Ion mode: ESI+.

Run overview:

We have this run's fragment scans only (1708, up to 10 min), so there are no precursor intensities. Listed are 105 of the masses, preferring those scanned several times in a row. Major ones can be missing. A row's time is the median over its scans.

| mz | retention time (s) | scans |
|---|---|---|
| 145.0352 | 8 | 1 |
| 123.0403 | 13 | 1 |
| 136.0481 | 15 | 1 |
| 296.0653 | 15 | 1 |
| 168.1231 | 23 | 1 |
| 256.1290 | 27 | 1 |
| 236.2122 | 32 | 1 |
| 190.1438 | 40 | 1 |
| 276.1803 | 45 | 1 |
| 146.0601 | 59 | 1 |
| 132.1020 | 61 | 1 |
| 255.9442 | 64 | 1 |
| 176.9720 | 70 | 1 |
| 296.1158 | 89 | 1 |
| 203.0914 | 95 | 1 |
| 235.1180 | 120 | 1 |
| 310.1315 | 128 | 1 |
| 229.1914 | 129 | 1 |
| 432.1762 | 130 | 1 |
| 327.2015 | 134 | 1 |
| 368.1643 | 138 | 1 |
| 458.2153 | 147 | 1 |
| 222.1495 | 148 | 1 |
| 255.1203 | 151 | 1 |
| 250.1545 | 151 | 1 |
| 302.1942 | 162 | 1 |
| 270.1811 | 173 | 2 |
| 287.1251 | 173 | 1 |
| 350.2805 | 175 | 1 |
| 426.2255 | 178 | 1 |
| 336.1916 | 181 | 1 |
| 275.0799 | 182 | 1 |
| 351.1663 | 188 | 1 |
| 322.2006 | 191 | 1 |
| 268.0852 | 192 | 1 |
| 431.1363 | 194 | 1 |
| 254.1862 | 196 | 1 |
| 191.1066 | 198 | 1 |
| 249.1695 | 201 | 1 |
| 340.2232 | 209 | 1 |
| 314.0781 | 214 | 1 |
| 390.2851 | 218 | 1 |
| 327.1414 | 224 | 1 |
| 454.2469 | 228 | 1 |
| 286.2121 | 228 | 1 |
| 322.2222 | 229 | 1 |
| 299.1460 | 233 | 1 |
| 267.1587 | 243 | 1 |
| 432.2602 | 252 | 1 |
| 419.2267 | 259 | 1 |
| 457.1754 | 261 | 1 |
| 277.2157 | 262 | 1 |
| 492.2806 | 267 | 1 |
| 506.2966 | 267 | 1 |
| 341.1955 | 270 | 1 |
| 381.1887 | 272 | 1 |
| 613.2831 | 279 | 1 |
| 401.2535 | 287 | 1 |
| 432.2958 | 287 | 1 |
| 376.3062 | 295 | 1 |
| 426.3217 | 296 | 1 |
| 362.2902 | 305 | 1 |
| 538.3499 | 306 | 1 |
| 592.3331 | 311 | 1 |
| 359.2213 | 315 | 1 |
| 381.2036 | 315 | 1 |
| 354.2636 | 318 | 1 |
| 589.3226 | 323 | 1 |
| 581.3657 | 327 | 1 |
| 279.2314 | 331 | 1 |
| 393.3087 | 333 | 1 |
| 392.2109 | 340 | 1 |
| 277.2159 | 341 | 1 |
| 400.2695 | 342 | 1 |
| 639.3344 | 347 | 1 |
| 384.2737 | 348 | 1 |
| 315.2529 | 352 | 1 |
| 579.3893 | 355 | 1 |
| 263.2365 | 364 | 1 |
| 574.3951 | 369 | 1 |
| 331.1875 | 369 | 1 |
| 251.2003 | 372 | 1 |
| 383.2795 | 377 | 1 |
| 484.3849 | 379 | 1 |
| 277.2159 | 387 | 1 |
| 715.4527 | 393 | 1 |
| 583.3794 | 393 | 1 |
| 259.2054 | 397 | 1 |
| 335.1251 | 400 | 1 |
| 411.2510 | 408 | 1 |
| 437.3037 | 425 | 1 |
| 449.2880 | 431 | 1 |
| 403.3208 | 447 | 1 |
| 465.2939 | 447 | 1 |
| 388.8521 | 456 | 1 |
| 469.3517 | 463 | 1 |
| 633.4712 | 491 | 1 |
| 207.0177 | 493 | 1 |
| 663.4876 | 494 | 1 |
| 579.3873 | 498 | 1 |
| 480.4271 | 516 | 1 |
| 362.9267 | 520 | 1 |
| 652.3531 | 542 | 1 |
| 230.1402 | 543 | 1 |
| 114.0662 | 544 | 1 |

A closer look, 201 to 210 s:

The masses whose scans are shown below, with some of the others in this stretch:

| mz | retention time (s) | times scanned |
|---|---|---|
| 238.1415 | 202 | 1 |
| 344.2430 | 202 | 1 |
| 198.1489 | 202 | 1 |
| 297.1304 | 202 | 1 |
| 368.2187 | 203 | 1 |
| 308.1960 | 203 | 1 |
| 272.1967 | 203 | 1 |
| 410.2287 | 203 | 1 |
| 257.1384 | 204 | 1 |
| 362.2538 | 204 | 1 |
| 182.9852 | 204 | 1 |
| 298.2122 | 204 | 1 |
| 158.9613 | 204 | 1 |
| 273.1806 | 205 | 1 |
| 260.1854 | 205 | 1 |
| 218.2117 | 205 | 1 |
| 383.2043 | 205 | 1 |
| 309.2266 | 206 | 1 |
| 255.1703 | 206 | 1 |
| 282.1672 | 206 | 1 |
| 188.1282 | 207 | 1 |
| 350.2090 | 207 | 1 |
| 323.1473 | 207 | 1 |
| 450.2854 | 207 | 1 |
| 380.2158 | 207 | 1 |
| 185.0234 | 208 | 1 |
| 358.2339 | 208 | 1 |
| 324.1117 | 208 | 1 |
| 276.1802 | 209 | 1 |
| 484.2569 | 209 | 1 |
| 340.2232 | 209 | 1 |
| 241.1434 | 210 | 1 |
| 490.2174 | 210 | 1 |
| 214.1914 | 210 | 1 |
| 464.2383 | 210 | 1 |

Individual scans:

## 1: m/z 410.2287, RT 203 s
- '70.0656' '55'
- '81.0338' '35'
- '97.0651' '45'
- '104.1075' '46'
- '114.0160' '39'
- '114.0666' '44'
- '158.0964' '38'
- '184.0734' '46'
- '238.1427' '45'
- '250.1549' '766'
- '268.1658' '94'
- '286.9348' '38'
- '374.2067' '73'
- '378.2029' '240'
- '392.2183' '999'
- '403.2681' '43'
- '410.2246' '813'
Tentative formulas, best first: C20H32N3O6+, score 0.74. Top candidate: [M+H]+ of C20H31N3O6. Under C20H32N3O6+: assigned ions: 392.2183 C20H30N3O5+, 378.2029 C19H28N3O5+, 374.2067 C20H28N3O4+, 268.1658 C13H22N3O3+, 250.1549 C13H20N3O2+, 238.1427 C13H20NO3+, 114.0666 C4H8N3O+, 104.1075 C5H14NO+, 97.0651 C6H9O+, 70.0656 C4H8N+. Losses from the precursor: H2O to 392.2183, CH4O to 378.2029.

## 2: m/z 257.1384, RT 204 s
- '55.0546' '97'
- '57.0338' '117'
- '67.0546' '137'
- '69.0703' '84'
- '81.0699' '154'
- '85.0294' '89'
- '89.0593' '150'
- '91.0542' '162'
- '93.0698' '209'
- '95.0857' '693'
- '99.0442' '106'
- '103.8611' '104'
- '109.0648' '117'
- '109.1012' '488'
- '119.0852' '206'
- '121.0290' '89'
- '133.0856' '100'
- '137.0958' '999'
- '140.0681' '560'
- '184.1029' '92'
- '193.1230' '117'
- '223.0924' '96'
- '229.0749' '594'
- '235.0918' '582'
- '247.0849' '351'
Best ion formula, uncertain: C13H21O5+. Another ion of the same compound would help confirm this.
Assigned peaks: m/z 55.0546 C4H7+; m/z 57.0338 C3H5O+; m/z 67.0546 C5H7+ loss of C8H14O5; m/z 69.0703 C5H9+ loss of C8H12O5; m/z 81.0699 C6H9+ loss of C7H12O5; m/z 85.0294 C4H5O2+ loss of C9H16O3; m/z 89.0593 C4H9O2+ loss of C9H12O3; m/z 91.0542 C7H7+ loss of C6H14O5; m/z 93.0698 C7H9+ loss of C6H12O5; m/z 95.0857 C7H11+ loss of C6H10O5; m/z 99.0442 C5H7O2+ loss of C8H14O3; m/z 109.0648 C7H9O+ loss of C6H12O4; m/z 109.1012 C8H13+ loss of C5H8O5; m/z 119.0852 C9H11+ loss of C4H10O5; m/z 121.0290 C7H5O2+; m/z 133.0856 C6H13O3+ loss of C7H8O2; m/z 137.0958 C9H13O+ loss of C4H8O4; m/z 193.1230 C12H17O2+ loss of CH2O2 + H2O

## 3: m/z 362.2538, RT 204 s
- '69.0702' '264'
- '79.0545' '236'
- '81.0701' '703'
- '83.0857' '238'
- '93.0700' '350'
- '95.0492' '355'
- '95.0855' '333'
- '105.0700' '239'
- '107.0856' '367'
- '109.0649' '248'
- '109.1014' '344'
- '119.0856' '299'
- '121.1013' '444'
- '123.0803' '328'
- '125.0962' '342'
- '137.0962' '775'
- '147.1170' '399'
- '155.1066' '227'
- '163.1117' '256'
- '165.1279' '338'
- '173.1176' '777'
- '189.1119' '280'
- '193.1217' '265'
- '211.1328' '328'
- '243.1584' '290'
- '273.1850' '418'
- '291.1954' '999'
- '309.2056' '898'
The ion is C18H36NO6+.
Assigned peaks: m/z 69.0702 C5H9+; m/z 79.0545 C6H7+; m/z 81.0701 C6H9+; m/z 83.0857 C6H11+; m/z 93.0700 C7H9+; m/z 95.0492 C6H7O+; m/z 95.0855 C7H11+; m/z 105.0700 C8H9+; m/z 107.0856 C8H11+; m/z 109.0649 C7H9O+; m/z 109.1014 C8H13+; m/z 119.0856 C9H11+; m/z 121.1013 C9H13+; m/z 123.0803 C8H11O+; m/z 125.0962 C8H13O+; m/z 137.0962 C9H13O+; m/z 147.1170 C11H15+; m/z 155.1066 C9H15O2+; m/z 163.1117 C11H15O+; m/z 165.1279 C11H17O+; m/z 173.1176 C9H17O3+ loss of C9H19NO3; m/z 189.1119 C9H17O4+ loss of C9H19NO2; m/z 193.1217 C12H17O2+; m/z 243.1584 C13H23O4+ loss of C5H13NO2; m/z 273.1850 C18H25O2+; m/z 291.1954 C18H27O3+; m/z 309.2056 C18H29O4+ loss of 2 H2O + NH3

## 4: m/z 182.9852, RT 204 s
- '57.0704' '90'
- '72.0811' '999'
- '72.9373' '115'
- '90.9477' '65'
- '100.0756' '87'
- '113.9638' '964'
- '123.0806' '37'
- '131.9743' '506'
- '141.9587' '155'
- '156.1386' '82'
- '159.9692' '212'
Reads as iron adduct ion (FeC5H7N2O2+).

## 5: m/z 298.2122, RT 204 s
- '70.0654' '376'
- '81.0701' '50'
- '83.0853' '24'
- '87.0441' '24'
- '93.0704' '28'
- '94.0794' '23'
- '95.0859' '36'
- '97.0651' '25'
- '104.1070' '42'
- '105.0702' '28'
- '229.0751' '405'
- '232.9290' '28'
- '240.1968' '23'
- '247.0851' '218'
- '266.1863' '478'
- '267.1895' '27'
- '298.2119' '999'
Best ion formula, uncertain: C15H28N3O3+. Another ion of the same compound would help confirm this.
Assigned peaks: m/z 70.0654 C4H8N+; m/z 81.0701 C6H9+; m/z 83.0853 C6H11+; m/z 87.0441 C4H7O2+; m/z 93.0704 C7H9+; m/z 95.0859 C7H11+; m/z 97.0651 C6H9O+; m/z 104.1070 C5H14NO+ loss of C10H14N2O2; m/z 105.0702 C8H9+ loss of C7H19N3O3; m/z 240.1968 C14H26NO2+ loss of CH2N2O; m/z 266.1863 C14H24N3O2+ loss of CH4O; m/z 298.2119 C15H28N3O3+ (precursor)

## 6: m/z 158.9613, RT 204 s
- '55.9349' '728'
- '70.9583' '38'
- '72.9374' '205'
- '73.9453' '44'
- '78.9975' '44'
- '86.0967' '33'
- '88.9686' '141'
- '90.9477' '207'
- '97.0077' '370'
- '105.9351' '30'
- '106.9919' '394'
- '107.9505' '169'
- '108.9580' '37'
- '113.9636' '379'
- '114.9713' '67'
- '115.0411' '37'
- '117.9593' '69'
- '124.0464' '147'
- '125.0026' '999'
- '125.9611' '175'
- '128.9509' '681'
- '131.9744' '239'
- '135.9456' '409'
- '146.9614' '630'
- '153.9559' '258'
Likely salt cluster ion.

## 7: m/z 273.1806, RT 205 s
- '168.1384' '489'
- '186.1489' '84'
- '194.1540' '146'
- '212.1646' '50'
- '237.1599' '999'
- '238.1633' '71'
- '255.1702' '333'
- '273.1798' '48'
C13H25N2O4+; most likely C13H24N2O4 as [M+H]+. No structure assigned.
Assigned peaks: m/z 168.1384 C10H18NO+ loss of C3H7NO3; m/z 186.1489 C10H20NO2+ loss of C3H5NO2; m/z 194.1540 C12H20NO+ loss of CH5NO3; m/z 212.1646 C12H22NO2+ loss of CH3NO2; m/z 237.1599 C13H21N2O2+ loss of 2 H2O; m/z 255.1702 C13H23N2O3+ loss of H2O; m/z 273.1798 C13H25N2O4+ (precursor)

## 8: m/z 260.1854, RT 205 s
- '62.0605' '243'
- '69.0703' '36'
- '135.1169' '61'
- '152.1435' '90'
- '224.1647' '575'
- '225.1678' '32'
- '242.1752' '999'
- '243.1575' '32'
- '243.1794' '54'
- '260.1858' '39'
The ion is C13H26NO4+.
Assigned peaks: m/z 62.0605 C2H8NO+ loss of C11H18O3; m/z 135.1169 C10H15+; m/z 152.1435 C10H18N+ loss of C3H8O4; m/z 224.1647 C13H22NO2+ loss of 2 H2O; m/z 242.1752 C13H24NO3+ loss of H2O; m/z 260.1858 C13H26NO4+ (precursor)

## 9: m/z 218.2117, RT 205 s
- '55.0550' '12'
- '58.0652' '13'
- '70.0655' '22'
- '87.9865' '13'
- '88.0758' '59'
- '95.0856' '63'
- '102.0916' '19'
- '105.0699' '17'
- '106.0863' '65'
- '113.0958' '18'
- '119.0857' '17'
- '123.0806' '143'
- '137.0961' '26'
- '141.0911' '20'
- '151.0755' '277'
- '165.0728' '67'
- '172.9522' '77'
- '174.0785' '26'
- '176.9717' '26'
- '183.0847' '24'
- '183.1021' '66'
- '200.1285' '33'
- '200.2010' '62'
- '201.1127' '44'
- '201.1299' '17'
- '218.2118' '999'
The ion is C12H28NO2+. This scan alone may not settle the call.

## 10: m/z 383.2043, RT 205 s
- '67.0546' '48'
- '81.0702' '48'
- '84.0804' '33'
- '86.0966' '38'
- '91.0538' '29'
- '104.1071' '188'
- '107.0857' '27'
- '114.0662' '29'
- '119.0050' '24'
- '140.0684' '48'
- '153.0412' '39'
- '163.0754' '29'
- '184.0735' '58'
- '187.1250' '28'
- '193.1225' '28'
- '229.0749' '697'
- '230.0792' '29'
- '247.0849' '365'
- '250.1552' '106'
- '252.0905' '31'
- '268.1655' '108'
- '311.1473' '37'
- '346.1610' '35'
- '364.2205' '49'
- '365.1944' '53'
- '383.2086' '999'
Small ions: 104.1071 C5H14NO+, 86.0966 C5H12N+, 81.0702 C6H9+, 67.0546 C5H7+.

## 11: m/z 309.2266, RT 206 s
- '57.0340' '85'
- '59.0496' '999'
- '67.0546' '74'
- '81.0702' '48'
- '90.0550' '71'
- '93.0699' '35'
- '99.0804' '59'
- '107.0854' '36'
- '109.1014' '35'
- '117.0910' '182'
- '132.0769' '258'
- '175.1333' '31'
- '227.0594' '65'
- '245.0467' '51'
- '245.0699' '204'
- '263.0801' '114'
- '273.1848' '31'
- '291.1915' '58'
[M+H]+ of C15H32O6; a weak lead is PPG (5), CC(O)COC(C)COC(C)COC(C)COC(C)CO or something close to it. Class: Organooxygen compounds.
Assigned peaks: m/z 57.0340 C3H5O+; m/z 59.0496 C3H7O+; m/z 67.0546 C5H7+; m/z 81.0702 C6H9+; m/z 99.0804 C6H11O+; m/z 117.0910 C6H13O2+ loss of C9H20O4
Structure candidates for C15H32O6 [M+H]+, most likely first: PPG (5), CC(O)COC(C)COC(C)COC(C)COC(C)CO (0.45); CC(O)COC(C)COCC(C)OCC(C)OCC(C)O (0.11); 2-[2-(2-hydroxypropoxy)propoxy]-7-methyloctane-1,5,7-triol, CC(O)COC(C)COC(CO)CCC(O)CC(C)(C)O (0.04); not listed (0.40)

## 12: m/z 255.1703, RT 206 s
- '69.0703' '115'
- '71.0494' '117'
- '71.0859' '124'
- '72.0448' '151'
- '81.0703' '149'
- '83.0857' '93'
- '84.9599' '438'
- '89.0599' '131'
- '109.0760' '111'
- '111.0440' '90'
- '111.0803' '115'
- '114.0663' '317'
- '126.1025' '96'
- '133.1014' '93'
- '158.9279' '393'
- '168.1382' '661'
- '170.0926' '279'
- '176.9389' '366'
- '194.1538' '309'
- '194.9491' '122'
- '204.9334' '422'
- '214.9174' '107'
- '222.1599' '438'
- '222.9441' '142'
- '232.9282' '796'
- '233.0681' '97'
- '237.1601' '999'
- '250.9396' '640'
Best ion formula, uncertain: C13H23N2O3+.

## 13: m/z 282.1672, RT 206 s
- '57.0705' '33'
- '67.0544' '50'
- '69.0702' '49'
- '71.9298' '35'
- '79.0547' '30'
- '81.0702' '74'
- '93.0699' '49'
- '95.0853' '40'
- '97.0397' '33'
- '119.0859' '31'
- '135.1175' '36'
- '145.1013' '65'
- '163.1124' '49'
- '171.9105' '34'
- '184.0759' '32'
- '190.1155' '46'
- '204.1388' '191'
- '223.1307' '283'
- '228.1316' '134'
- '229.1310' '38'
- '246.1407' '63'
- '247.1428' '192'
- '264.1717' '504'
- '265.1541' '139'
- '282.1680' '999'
The ion is C13H25NNaO4+. Another ion of the same compound would help confirm this.

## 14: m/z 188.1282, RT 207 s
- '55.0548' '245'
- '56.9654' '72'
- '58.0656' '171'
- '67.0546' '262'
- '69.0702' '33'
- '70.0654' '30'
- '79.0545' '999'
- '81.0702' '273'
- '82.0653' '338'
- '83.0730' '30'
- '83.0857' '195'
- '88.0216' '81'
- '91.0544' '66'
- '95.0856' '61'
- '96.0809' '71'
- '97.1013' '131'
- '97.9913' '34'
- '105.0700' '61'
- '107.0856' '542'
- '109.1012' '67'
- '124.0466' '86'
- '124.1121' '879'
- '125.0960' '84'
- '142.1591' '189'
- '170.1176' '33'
C9H18NO3+; most likely C9H17NO3 as [M+H]+. No structure assigned.
Assigned peaks: m/z 55.0548 C4H7+ loss of C5H11NO3; m/z 58.0656 C3H8N+ loss of C6H10O3; m/z 67.0546 C5H7+ loss of C4H11NO3; m/z 79.0545 C6H7+; m/z 81.0702 C6H9+ loss of C3H9NO3; m/z 82.0653 C5H8N+ loss of C4H10O3; m/z 83.0857 C6H11+ loss of C3H7NO3; m/z 91.0544 C7H7+; m/z 95.0856 C7H11+ loss of C2H7NO3; m/z 96.0809 C6H10N+ loss of C3H8O3; m/z 97.1013 C7H13+ loss of C2H5NO3; m/z 105.0700 C8H9+; m/z 107.0856 C8H11+; m/z 109.1012 C8H13+ loss of CH5NO3; m/z 124.1121 C8H14N+ loss of CH2O2 + H2O; m/z 125.0960 C8H13O+ loss of CH5NO2
Structure candidates for C9H17NO3 [M+H]+, most likely first: 8-amino-7-oxononanoic acid, CC(N)C(=O)CCCCCC(=O)O (0.06); 2-Butenyl-4-methyl-threonine, CC=CCC(C)C(O)C(N)C(=O)O (0.04); not listed (0.90)

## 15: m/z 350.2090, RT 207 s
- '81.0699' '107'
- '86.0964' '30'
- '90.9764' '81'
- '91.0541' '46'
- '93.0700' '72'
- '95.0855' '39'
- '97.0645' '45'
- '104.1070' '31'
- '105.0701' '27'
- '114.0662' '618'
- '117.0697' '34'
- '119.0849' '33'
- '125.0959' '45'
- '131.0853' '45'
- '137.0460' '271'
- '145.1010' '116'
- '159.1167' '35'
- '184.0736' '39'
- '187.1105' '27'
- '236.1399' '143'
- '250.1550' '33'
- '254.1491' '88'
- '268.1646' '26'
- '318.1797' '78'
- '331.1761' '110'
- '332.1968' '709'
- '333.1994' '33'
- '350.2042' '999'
Small ions: 145.1010 C11H13+, 131.0853 C10H11+, 114.0662 C4H8N3O+, 95.0855 C7H11+, 93.0700 C7H9+, 91.0541 C7H7+, 81.0699 C6H9+.

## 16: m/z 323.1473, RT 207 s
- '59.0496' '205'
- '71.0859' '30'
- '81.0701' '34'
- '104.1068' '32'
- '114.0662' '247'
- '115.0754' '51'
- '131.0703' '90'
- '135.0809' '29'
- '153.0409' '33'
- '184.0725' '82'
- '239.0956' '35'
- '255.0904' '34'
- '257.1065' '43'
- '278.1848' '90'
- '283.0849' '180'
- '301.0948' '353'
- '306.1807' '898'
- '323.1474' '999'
Small ions: 114.0662 C4H8N3O+, 59.0496 C3H7O+.

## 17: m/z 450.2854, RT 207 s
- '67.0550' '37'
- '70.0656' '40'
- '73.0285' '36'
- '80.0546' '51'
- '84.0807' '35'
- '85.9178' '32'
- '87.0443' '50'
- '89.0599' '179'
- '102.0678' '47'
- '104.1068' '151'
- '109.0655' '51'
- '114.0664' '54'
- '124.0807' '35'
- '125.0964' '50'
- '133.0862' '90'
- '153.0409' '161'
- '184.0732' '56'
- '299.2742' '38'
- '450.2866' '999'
Small ions: 133.0862 C6H13O3+, 125.0964 C8H13O+, 109.0655 C7H9O+, 104.1068 C5H14NO+, 89.0599 C4H9O2+, 87.0443 C4H7O2+, 84.0807 C5H10N+, 73.0285 C3H5O2+, 70.0656 C4H8N+, 67.0550 C5H7+.

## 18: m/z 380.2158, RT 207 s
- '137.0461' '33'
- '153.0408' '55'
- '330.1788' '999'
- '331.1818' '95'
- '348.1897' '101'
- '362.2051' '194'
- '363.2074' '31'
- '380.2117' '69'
Tentative formulas, best first: C17H31N3NaO5+, score 0.15. Losses from the precursor: H2O to 362.2051, CH4O to 348.1897.

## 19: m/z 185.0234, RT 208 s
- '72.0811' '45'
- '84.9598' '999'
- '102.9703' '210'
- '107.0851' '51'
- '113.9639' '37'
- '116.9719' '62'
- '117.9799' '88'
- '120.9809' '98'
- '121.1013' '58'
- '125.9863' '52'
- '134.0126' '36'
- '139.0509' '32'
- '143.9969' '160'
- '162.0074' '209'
Reads as calcium adduct ion (CaC5H9N2O3+).

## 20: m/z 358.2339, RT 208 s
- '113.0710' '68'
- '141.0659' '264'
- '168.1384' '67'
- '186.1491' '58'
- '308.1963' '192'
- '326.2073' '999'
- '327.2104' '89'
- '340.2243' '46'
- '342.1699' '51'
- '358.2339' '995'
Tentative formulas, best first: C17H32N3O5+, score 0.86. Top candidate: [M+H]+ of C17H31N3O5. Under C17H32N3O5+: fragments: 340.2243 C17H30N3O4+, 326.2073 C16H28N3O4+, 308.1963 C16H26N3O3+, 186.1491 C10H20NO2+, 168.1384 C10H18NO+, 141.0659 C6H9N2O2+, 113.0710 C5H9N2O+. Losses from the precursor: CH4O to 326.2073.

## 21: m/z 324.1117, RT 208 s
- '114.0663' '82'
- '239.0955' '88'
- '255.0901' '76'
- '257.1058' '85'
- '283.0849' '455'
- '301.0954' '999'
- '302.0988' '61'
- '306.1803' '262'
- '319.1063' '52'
Likely metal adduct ion.

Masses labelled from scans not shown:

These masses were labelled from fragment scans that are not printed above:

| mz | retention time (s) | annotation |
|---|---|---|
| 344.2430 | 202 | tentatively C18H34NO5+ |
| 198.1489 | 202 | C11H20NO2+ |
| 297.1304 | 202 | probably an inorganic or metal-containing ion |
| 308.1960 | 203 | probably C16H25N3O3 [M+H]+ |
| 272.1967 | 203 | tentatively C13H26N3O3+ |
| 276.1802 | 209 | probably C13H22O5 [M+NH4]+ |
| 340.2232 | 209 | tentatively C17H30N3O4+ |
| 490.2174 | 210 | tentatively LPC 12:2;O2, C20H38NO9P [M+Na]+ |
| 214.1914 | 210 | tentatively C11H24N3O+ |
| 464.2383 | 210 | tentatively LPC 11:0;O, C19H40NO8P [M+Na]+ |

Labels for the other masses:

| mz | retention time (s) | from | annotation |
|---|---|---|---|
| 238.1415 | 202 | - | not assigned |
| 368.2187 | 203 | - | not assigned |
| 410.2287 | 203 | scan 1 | not assigned |
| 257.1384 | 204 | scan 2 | tentatively C13H21O5+ |
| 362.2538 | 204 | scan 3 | C18H36NO6+ |
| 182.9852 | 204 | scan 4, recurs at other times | probably an iron adduct ion (perhaps background, or a peak's tail) |
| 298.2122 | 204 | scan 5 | tentatively C15H28N3O3+ |
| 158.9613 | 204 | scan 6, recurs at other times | probably a salt cluster ion (perhaps background, or a peak's tail) |
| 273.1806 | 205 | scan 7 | probably C13H24N2O4 [M+H]+ |
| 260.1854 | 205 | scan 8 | C13H26NO4+ |
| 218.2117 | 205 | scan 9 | probably C12H28NO2+ |
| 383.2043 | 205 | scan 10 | not assigned |
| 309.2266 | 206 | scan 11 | tentatively PPG (5) or an isomer, C15H32O6 [M+H]+, usually a lab contaminant |
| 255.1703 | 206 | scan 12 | tentatively C13H23N2O3+ |
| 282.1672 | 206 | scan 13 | probably C13H25NNaO4+ |
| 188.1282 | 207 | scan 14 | probably C9H17NO3 [M+H]+ |
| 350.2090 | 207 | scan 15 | not assigned |
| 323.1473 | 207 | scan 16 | not assigned |
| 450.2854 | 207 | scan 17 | not assigned |
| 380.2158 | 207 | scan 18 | not assigned |
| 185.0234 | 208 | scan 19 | probably a calcium adduct ion |
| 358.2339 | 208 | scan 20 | not assigned |
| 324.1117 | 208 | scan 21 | probably a metal adduct ion |
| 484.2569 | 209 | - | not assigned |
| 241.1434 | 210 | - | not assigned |